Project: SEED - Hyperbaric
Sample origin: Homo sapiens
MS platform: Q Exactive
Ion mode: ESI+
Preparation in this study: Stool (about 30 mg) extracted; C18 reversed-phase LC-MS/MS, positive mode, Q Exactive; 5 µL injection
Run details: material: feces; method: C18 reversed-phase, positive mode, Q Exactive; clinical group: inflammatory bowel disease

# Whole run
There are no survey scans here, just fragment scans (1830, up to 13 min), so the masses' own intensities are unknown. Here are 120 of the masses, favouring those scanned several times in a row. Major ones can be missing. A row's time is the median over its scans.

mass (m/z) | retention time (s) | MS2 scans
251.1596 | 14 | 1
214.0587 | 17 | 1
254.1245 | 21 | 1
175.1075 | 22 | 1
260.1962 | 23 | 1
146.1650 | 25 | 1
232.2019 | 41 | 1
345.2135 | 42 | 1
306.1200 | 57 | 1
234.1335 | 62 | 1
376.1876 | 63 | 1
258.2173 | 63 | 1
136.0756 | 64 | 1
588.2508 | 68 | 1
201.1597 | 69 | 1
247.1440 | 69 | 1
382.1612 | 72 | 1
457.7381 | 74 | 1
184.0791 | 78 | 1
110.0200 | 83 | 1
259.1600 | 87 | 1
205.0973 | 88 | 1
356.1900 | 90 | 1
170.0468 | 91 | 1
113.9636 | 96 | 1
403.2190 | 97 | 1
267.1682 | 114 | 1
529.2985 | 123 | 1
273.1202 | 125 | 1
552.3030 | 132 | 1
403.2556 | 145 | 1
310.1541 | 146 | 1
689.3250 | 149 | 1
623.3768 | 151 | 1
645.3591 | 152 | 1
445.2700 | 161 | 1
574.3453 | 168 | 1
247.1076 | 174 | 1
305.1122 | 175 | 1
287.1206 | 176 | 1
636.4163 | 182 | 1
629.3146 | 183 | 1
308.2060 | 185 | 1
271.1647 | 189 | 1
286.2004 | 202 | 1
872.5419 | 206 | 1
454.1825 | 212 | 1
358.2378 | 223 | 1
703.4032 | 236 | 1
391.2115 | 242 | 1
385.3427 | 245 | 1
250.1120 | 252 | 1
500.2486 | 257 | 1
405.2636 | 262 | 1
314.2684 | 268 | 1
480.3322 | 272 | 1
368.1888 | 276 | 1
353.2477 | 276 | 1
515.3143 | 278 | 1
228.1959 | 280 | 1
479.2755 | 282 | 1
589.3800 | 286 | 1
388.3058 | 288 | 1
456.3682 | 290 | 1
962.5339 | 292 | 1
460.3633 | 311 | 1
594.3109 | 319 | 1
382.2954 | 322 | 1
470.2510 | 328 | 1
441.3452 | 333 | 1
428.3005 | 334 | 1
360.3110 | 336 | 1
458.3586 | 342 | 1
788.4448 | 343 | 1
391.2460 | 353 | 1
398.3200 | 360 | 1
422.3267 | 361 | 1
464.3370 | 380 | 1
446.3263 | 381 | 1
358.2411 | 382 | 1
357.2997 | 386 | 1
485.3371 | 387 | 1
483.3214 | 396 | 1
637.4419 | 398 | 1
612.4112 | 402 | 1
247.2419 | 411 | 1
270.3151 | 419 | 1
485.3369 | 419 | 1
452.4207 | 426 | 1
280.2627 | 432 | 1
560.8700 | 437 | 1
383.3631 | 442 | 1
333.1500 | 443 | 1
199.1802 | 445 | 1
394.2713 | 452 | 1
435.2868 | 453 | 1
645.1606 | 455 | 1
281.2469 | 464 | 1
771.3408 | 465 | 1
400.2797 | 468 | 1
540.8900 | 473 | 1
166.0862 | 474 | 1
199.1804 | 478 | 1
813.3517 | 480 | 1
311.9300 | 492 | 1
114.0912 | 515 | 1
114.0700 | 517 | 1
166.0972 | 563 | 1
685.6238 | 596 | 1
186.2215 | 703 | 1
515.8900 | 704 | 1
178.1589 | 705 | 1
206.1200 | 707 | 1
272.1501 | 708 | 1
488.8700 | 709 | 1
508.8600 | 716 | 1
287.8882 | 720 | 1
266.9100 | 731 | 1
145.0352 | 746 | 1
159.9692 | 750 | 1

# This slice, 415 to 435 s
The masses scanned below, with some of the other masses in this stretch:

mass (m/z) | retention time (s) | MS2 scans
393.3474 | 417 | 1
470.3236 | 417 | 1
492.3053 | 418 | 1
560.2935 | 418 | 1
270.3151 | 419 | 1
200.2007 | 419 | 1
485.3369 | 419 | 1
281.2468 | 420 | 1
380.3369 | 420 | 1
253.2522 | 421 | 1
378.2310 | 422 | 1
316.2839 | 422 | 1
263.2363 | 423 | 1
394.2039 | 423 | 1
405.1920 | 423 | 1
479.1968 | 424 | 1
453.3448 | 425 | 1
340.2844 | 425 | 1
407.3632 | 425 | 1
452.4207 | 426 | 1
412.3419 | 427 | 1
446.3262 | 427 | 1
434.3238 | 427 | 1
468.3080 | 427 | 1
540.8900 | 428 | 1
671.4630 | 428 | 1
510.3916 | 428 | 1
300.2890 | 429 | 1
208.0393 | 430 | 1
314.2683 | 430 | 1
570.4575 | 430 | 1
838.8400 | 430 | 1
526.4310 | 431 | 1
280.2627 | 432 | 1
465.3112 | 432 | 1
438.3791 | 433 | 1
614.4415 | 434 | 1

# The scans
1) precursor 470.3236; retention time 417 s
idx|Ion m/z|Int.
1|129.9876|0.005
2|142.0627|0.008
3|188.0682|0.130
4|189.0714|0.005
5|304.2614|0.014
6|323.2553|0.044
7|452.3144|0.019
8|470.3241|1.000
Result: Likely formula C27H45NO4 ([M+Na]+, ion C27H45NNaO4+). Likely class: Carboxylic acids and derivatives.
Annotated peaks:
  142.0627: C8H9NNa+
  188.0682: C9H11NNaO2+
  304.2614: C18H35NNaO+
  323.2553: C18H36NaO3+
  452.3144: C27H43NNaO3+ loss of H2O
  470.3241: C27H45NNaO4+ precursor

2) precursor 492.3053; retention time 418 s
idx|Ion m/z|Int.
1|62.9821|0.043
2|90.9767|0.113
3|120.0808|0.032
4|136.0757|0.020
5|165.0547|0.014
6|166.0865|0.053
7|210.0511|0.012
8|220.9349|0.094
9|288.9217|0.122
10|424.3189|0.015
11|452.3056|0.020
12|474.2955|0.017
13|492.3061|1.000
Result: Appears at about the same time as scan 1, and the two masses fit one molecule, C27H45NO4, as [M+Na]+ there and [M+2Na-H]+ here. From this scan alone: Precursor loses H2O to 474.2955. Fragments with one fitting formula: 136.0757 C8H10NO+, 120.0808 C8H10N+. Often a marker: 136.0757 (tyrosine immonium), 120.0808 (phenylalanine immonium); isomers are possible.

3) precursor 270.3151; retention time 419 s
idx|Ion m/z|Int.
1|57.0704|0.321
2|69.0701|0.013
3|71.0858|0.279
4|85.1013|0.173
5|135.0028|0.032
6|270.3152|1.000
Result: Ion formula C18H40N+; adduct and structure open.
Annotated peaks:
  57.0704: C4H9+
  69.0701: C5H9+
  71.0858: C5H11+
  85.1013: C6H13+
  270.3152: C18H40N+ precursor

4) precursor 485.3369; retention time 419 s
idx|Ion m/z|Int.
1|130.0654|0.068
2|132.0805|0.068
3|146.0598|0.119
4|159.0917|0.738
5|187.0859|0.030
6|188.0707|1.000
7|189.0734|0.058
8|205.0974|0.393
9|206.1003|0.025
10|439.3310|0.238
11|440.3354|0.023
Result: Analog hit: 3-hydroxyhexadecanoyl tryptophan | CCCCCCCCCCCCCC(O)CC(=O)NC(Cc1c[nH]c2ccccc12)C(=O)O | [M+H]+ | delta +26.0157 | +C2H2. That gives C29H44N2O4 ([M+H]+). Most simply C2H2 more (two carbons and a double bond), position undetermined.
Annotated peaks:
  130.0654: C9H8N+
  132.0805: C9H10N+
  146.0598: C9H8NO+
  159.0917: C10H11N2+
  187.0859: C11H11N2O+
  188.0707: C11H10NO2+
  205.0974: C11H13N2O2+
  439.3310: C28H43N2O2+ loss of CH2O2

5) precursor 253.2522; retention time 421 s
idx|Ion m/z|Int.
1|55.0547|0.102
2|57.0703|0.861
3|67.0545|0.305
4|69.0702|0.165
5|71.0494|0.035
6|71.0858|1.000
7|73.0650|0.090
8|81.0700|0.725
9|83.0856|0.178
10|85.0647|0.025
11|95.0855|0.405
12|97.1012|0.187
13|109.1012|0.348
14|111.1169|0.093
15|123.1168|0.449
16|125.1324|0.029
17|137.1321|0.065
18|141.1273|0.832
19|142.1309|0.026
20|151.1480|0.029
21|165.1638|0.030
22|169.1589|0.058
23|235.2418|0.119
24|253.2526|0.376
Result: Ion formula C17H33O+; adduct and structure open. Likely class: Fatty Acyls.
Annotated peaks:
  55.0547: C4H7+
  57.0703: C4H9+
  67.0545: C5H7+
  69.0702: C5H9+
  71.0858: C5H11+
  73.0650: C4H9O+
  81.0700: C6H9+
  83.0856: C6H11+
  95.0855: C7H11+
  97.1012: C7H13+
  109.1012: C8H13+
  111.1169: C8H15+
  123.1168: C9H15+
  137.1321: C10H17+
  141.1273: C9H17O+
  169.1589: C11H21O+ loss of C6H12
  235.2418: C17H31+ loss of H2O
  253.2526: C17H33O+ precursor

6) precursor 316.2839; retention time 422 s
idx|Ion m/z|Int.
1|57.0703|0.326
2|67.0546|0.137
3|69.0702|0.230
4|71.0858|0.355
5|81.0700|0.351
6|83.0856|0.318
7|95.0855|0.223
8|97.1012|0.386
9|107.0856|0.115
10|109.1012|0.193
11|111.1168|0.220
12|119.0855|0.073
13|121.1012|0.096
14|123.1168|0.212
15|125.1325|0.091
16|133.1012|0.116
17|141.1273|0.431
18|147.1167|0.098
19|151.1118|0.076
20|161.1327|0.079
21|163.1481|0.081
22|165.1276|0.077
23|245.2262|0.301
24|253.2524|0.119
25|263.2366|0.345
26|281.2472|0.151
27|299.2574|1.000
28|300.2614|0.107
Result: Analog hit: Nephromopsic acid | CCCCCCCCCCCCCC1OC(=O)C(C)C1C(=O)O | [M+NH4]+ | delta -27.9949 | -CO. So [M+NH4]+ of C18H34O3. Treat the relationship as a lead only.
Annotated peaks:
  57.0703: C4H9+
  67.0546: C5H7+
  69.0702: C5H9+
  71.0858: C5H11+
  81.0700: C6H9+
  83.0856: C6H11+
  95.0855: C7H11+
  97.1012: C7H13+
  107.0856: C8H11+
  109.1012: C8H13+
  111.1168: C8H15+
  119.0855: C9H11+
  121.1012: C9H13+
  123.1168: C9H15+
  133.1012: C10H13+
  147.1167: C11H15+
  151.1118: C10H15O+
  161.1327: C12H17+
  163.1481: C12H19+
  165.1276: C11H17O+
  245.2262: C18H29+
  253.2524: C17H33O+ loss of CH5NO2
  263.2366: C18H31O+ loss of 2 H2O + NH3
  281.2472: C18H33O2+ loss of H2O + NH3
  299.2574: C18H35O3+ loss of NH3

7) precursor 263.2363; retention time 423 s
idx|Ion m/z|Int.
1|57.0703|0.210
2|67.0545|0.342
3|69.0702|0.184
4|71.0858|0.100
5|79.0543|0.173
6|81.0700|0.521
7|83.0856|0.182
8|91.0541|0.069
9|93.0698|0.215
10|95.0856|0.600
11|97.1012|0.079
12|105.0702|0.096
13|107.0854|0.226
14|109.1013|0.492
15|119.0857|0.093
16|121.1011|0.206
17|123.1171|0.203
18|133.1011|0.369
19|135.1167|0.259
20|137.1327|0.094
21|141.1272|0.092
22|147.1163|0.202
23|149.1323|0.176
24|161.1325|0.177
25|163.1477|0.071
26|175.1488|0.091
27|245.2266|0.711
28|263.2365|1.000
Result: Appears at about the same time as scan 6, and the two masses fit one molecule, C18H34O3, as [M+NH4]+ there and [M+H-2H2O]+ here. That would make the ion C18H31O+.
Annotated peaks:
  57.0703: C4H9+
  67.0545: C5H7+
  69.0702: C5H9+
  71.0858: C5H11+
  79.0543: C6H7+
  81.0700: C6H9+
  83.0856: C6H11+
  91.0541: C7H7+
  93.0698: C7H9+
  95.0856: C7H11+
  97.1012: C7H13+
  105.0702: C8H9+
  107.0854: C8H11+
  109.1013: C8H13+
  119.0857: C9H11+
  121.1011: C9H13+
  123.1171: C9H15+
  133.1011: C10H13+
  135.1167: C10H15+
  137.1327: C10H17+
  141.1272: C9H17O+
  147.1163: C11H15+
  149.1323: C11H17+
  161.1325: C12H17+
  163.1477: C12H19+
  175.1488: C13H19+ loss of C5H12O
  245.2266: C18H29+ loss of H2O
  263.2365: C18H31O+ precursor

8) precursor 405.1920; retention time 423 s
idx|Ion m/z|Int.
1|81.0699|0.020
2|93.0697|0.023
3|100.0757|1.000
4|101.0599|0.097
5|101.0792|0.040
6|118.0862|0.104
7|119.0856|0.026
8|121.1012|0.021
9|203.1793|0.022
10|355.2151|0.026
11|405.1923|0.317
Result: Formula candidates: C23H25N4O3+ 0.72. The first would be C23H24N4O3 as [M+H]+. Under C23H25N4O3+: fragment formulas: 118.0862 C5H12NO2+, 101.0599 C5H9O2+, 100.0757 C5H10NO+.

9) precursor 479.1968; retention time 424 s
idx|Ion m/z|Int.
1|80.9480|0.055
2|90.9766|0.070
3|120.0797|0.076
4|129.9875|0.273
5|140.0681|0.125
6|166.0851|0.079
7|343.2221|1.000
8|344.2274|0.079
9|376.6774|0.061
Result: Unknown.

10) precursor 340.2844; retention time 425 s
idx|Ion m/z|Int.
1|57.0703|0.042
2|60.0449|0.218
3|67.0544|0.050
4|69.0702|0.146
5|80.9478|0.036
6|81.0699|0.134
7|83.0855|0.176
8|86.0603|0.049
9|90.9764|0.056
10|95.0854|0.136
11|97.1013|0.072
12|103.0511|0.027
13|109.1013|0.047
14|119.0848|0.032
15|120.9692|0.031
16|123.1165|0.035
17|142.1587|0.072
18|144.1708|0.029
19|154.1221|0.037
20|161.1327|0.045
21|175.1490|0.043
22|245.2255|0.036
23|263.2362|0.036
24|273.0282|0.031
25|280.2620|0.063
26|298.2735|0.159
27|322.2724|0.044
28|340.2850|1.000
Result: Likely formula C20H37NO3 ([M+H]+, ion C20H38NO3+).
Annotated peaks:
  57.0703: C4H9+
  60.0449: C2H6NO+
  67.0544: C5H7+
  69.0702: C5H9+
  81.0699: C6H9+
  83.0855: C6H11+
  86.0603: C4H8NO+
  95.0854: C7H11+
  97.1013: C7H13+
  109.1013: C8H13+
  119.0848: C9H11+
  123.1165: C9H15+
  142.1587: C9H20N+
  154.1221: C9H16NO+
  161.1327: C12H17+
  175.1490: C13H19+
  245.2255: C18H29+
  263.2362: C18H31O+ loss of C2H7NO2
  298.2735: C18H36NO2+ loss of C2H2O
  340.2850: C20H38NO3+ precursor

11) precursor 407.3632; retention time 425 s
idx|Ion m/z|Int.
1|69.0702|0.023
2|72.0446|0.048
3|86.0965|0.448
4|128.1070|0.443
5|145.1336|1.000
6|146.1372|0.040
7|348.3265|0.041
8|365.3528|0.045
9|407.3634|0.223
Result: Ion formula C25H47N2O2+; adduct and structure open. Likely class: Carboximidic acids and derivatives.
Annotated peaks:
  72.0446: C3H6NO+
  86.0965: C5H12N+
  128.1070: C7H14NO+
  145.1336: C7H17N2O+
  348.3265: C23H42NO+ loss of C2H5NO
  365.3528: C23H45N2O+ loss of C2H2O
  407.3634: C25H47N2O2+ precursor

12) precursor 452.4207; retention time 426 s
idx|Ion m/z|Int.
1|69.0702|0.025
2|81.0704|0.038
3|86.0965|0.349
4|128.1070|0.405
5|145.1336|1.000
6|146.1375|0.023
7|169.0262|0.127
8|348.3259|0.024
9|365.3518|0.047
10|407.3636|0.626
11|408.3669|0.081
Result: Ion formula probably C27H54N3O2+.
Annotated peaks:
  86.0965: C5H12N+
  128.1070: C7H14NO+
  145.1336: C7H17N2O+
  365.3518: C23H45N2O+ loss of C4H9NO
  407.3636: C25H47N2O2+ loss of C2H7N

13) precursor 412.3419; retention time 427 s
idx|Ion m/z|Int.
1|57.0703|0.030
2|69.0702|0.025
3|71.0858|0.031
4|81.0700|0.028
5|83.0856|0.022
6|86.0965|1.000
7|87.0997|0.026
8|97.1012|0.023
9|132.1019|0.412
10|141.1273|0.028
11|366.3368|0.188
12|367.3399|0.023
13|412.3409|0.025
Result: Level 3: related to the [M+H]+ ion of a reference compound, CCCCCCCCCCCCCCC(=O)NC(CC(C)C)C(=O)O, with +C3H4O (+56.0262 Da). Ion C24H46NO4+, neutral C24H45NO4.
Annotated peaks:
  57.0703: C4H9+
  69.0702: C5H9+
  71.0858: C5H11+
  81.0700: C6H9+
  83.0856: C6H11+
  86.0965: C5H12N+
  97.1012: C7H13+
  132.1019: C6H14NO2+
  141.1273: C9H17O+
  366.3368: C23H44NO2+ loss of CH2O2
  412.3409: C24H46NO4+ precursor

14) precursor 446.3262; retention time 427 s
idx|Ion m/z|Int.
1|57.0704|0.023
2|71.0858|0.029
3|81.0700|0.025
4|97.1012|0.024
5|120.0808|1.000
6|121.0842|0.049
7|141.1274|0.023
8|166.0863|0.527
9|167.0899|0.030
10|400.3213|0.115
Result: Ion formula C27H44NO4+; adduct and structure open.
Annotated peaks:
  120.0808: C8H10N+
  166.0863: C9H12NO2+
  400.3213: C26H42NO2+ loss of CH2O2

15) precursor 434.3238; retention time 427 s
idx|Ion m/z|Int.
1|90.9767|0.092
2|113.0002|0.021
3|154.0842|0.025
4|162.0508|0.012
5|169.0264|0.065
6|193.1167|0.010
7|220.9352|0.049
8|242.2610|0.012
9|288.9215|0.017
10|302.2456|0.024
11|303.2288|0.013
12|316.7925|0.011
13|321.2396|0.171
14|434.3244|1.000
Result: Elutes with scan 13, and the two masses fit one molecule, C24H45NO4, as [M+H]+ there and [M+Na]+ here. So this ion is probably C24H45NNaO4+.
Annotated peaks:
  154.0842: C6H13NNaO2+
  302.2456: C18H33NNaO+
  303.2288: C18H32NaO2+
  321.2396: C18H34NaO3+
  434.3244: C24H45NNaO4+ precursor

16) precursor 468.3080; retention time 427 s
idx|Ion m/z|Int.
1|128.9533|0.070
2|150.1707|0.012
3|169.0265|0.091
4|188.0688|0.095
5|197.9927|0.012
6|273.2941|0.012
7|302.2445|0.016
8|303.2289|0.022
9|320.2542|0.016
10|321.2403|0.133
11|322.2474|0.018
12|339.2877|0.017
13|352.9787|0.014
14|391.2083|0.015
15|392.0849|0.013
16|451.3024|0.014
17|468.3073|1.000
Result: Likely formula C27H43NO4 ([M+Na]+, ion C27H43NNaO4+). Likely class: Carboxylic acids and derivatives. Another ion of the same compound would help confirm this.
Annotated peaks:
  169.0265: C9H6NaO2+
  188.0688: C9H11NNaO2+
  302.2445: C18H33NNaO+
  303.2289: C18H32NaO2+
  321.2403: C18H34NaO3+
  468.3073: C27H43NNaO4+ precursor

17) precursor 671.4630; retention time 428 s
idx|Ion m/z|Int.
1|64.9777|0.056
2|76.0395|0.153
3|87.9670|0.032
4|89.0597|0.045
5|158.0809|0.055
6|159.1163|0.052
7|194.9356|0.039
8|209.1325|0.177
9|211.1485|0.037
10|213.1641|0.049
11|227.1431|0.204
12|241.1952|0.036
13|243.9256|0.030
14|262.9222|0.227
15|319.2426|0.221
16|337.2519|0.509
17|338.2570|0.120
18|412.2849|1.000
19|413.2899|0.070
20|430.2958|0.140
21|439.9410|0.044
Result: Fragments with one fitting formula: 159.1163 C12H15+, 158.0809 C7H12NO3+, 76.0395 C2H6NO2+. Formula candidates: C39H63N2O7+ 0.38.

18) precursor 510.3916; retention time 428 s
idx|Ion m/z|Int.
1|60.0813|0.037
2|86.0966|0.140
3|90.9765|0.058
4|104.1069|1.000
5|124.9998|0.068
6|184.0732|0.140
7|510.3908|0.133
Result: C26H56NO6P, seen as [M+H]+: LPC O-18:0.
Annotated peaks:
  60.0813: C3H10N+
  86.0966: C5H12N+
  104.1069: C5H14NO+
  124.9998: C2H6O4P+
  184.0732: C5H15NO4P+
  510.3908: C26H57NO6P+ precursor

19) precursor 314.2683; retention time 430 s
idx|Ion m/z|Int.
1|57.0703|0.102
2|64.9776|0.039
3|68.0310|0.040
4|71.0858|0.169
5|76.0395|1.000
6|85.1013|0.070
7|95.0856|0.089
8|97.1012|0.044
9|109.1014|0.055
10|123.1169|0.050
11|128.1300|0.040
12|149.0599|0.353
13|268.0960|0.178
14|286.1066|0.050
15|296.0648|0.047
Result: Tentative: N-palmitoylglycine (C18H35NO3, [M+H]+), CCCCCCCCCCCCCCCC(=O)NCC(=O)O, or a close isomer. Chain, branch and double-bond positions are not determined.
Annotated peaks:
  57.0703: C4H9+
  71.0858: C5H11+
  76.0395: C2H6NO2+
  85.1013: C6H13+
  95.0856: C7H11+
  97.1012: C7H13+
  109.1014: C8H13+
  123.1169: C9H15+

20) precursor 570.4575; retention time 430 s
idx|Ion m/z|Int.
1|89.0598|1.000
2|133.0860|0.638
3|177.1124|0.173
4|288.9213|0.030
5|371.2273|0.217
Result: Likely formula C29H60O9 ([M+NH4]+, ion C29H64NO9+).
Annotated peaks:
  89.0598: C4H9O2+
  133.0860: C6H13O3+
  177.1124: C8H17O4+
  371.2273: C16H35O9+
Possible structures for C29H60O9 [M+NH4]+ (probability):
  CCCCCCCCCCCC(C)OCCOCCOCCOCCOCCOCCOCCOCCO: 0.26
  CCCCCCCCCCCCCOCCOCCOCCOCCOCCOCCOCCOCCO: 0.14
  CCCCCCCCCCC(CC)OCCOCCOCCOCCOCCOCCOCCOCCO (in silico): 0.04
  CCCCCCC(CCCCCC)OCCOCCOCCOCCOCCOCCOCCOCCO (in silico): 0.03
  none of these: 0.53

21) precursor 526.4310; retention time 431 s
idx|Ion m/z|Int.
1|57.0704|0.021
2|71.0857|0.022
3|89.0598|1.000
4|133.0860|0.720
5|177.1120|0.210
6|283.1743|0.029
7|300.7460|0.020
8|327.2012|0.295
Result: Likely formula C27H56O8 ([M+NH4]+, ion C27H60NO8+).
Annotated peaks:
  327.2012: C14H31O8+
Possible structures for C27H56O8 [M+NH4]+ (probability):
  CCCCCCCCCCCCCOCCOCCOCCOCCOCCOCCOCCO: 0.19
  CCCCCCCCCCCC(C)OCCOCCOCCOCCOCCOCCOCCO (in silico): 0.10
  none of these: 0.71

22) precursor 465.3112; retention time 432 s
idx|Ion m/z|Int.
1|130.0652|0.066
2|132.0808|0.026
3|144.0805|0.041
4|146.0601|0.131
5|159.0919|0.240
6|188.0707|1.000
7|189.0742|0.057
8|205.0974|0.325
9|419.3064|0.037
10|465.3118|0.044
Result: Likely formula C29H40N2O3 ([M+H]+, ion C29H41N2O3+).
Annotated peaks:
  130.0652: C9H8N+
  144.0805: C10H10N+
  146.0601: C9H8NO+
  159.0919: C10H11N2+
  188.0707: C11H10NO2+
  205.0974: C11H13N2O2+
  465.3118: C29H41N2O3+ precursor

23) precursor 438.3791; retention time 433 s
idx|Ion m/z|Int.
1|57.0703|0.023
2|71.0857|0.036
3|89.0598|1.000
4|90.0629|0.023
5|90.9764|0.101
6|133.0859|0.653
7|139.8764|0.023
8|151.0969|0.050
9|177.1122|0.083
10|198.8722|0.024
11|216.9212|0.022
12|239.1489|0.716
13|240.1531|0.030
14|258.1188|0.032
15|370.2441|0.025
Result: Likely formula C23H48O6 ([M+NH4]+, ion C23H52NO6+).
Annotated peaks:
  151.0969: C6H15O4+
  239.1489: C10H23O6+
Possible structures for C23H48O6 [M+NH4]+ (probability):
  2-[2-[2-[2-(2-tridecoxyethoxy)ethoxy]ethoxy]ethoxy]ethanol, CCCCCCCCCCCCCOCCOCCOCCOCCOCCO: 0.13
  CCCCCCCCCCCC(C)OCCOCCOCCOCCOCCO (in silico): 0.08
  CCCCCCCC(CCCCC)OCCOCCOCCOCCOCCO: 0.03
  none of these: 0.76

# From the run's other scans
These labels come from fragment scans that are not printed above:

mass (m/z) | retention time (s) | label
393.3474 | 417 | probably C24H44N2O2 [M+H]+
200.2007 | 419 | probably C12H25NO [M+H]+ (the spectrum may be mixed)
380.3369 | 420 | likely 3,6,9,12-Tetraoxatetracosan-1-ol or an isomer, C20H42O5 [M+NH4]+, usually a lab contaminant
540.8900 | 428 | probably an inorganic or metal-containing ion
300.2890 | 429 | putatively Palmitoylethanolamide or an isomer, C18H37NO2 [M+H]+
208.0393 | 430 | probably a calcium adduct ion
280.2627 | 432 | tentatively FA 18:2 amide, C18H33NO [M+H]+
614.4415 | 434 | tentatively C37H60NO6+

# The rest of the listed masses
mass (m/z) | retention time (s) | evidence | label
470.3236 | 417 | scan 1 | probably C27H45NO4 [M+Na]+
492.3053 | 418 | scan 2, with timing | probably [M+2Na-H]+ of the molecule that gives 470.3236 (C27H45NO4)
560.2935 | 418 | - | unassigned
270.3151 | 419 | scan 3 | C18H40N+
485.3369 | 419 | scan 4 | probably C29H44N2O4 [M+H]+
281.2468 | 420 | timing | probably [M+H-H2O]+ of the molecule that gives 316.2839 (C18H34O3)
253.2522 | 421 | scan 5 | C17H33O+
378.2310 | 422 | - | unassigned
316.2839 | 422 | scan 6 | probably C18H34O3 [M+NH4]+
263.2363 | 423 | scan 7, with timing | probably [M+H-2H2O]+ of the molecule that gives 316.2839 (C18H34O3)
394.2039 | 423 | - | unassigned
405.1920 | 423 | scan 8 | unassigned
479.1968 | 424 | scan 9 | unassigned
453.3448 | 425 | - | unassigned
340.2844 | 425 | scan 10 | probably C20H37NO3 [M+H]+
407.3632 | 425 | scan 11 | C25H47N2O2+
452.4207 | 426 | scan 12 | tentatively C27H54N3O2+
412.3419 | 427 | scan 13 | probably C24H45NO4 [M+H]+
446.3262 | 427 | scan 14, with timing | probably [M+H]+ of the molecule that gives 468.3080 (C27H43NO4)
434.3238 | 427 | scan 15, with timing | probably [M+Na]+ of the molecule that gives 412.3419 (C24H45NO4)
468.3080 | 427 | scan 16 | probably C27H43NO4 [M+Na]+
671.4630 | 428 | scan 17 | unassigned
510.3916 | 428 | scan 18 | putatively LPC O-18:0, C26H56NO6P [M+H]+
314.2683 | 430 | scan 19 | tentatively N-palmitoylglycine or an isomer, C18H35NO3 [M+H]+
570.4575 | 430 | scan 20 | probably C29H60O9 [M+NH4]+
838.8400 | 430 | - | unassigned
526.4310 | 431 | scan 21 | probably C27H56O8 [M+NH4]+
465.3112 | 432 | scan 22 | probably C29H40N2O3 [M+H]+
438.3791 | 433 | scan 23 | probably C23H48O6 [M+NH4]+

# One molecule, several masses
- At 417 s, 2 masses probably come from one molecule, C27H45NO4: 470.3236 [M+Na]+ and 492.3053 [M+2Na-H]+.
- At 422 s, 3 masses probably come from one molecule, C18H34O3: 316.2839 [M+NH4]+, 281.2468 [M+H-H2O]+ and 263.2363 [M+H-2H2O]+.
- At 427 s, 2 masses probably come from one molecule, C24H45NO4: 412.3419 [M+H]+ and 434.3238 [M+Na]+.
- At 427 s, 2 masses probably come from one molecule, C27H43NO4: 468.3080 [M+Na]+ and 446.3262 [M+H]+.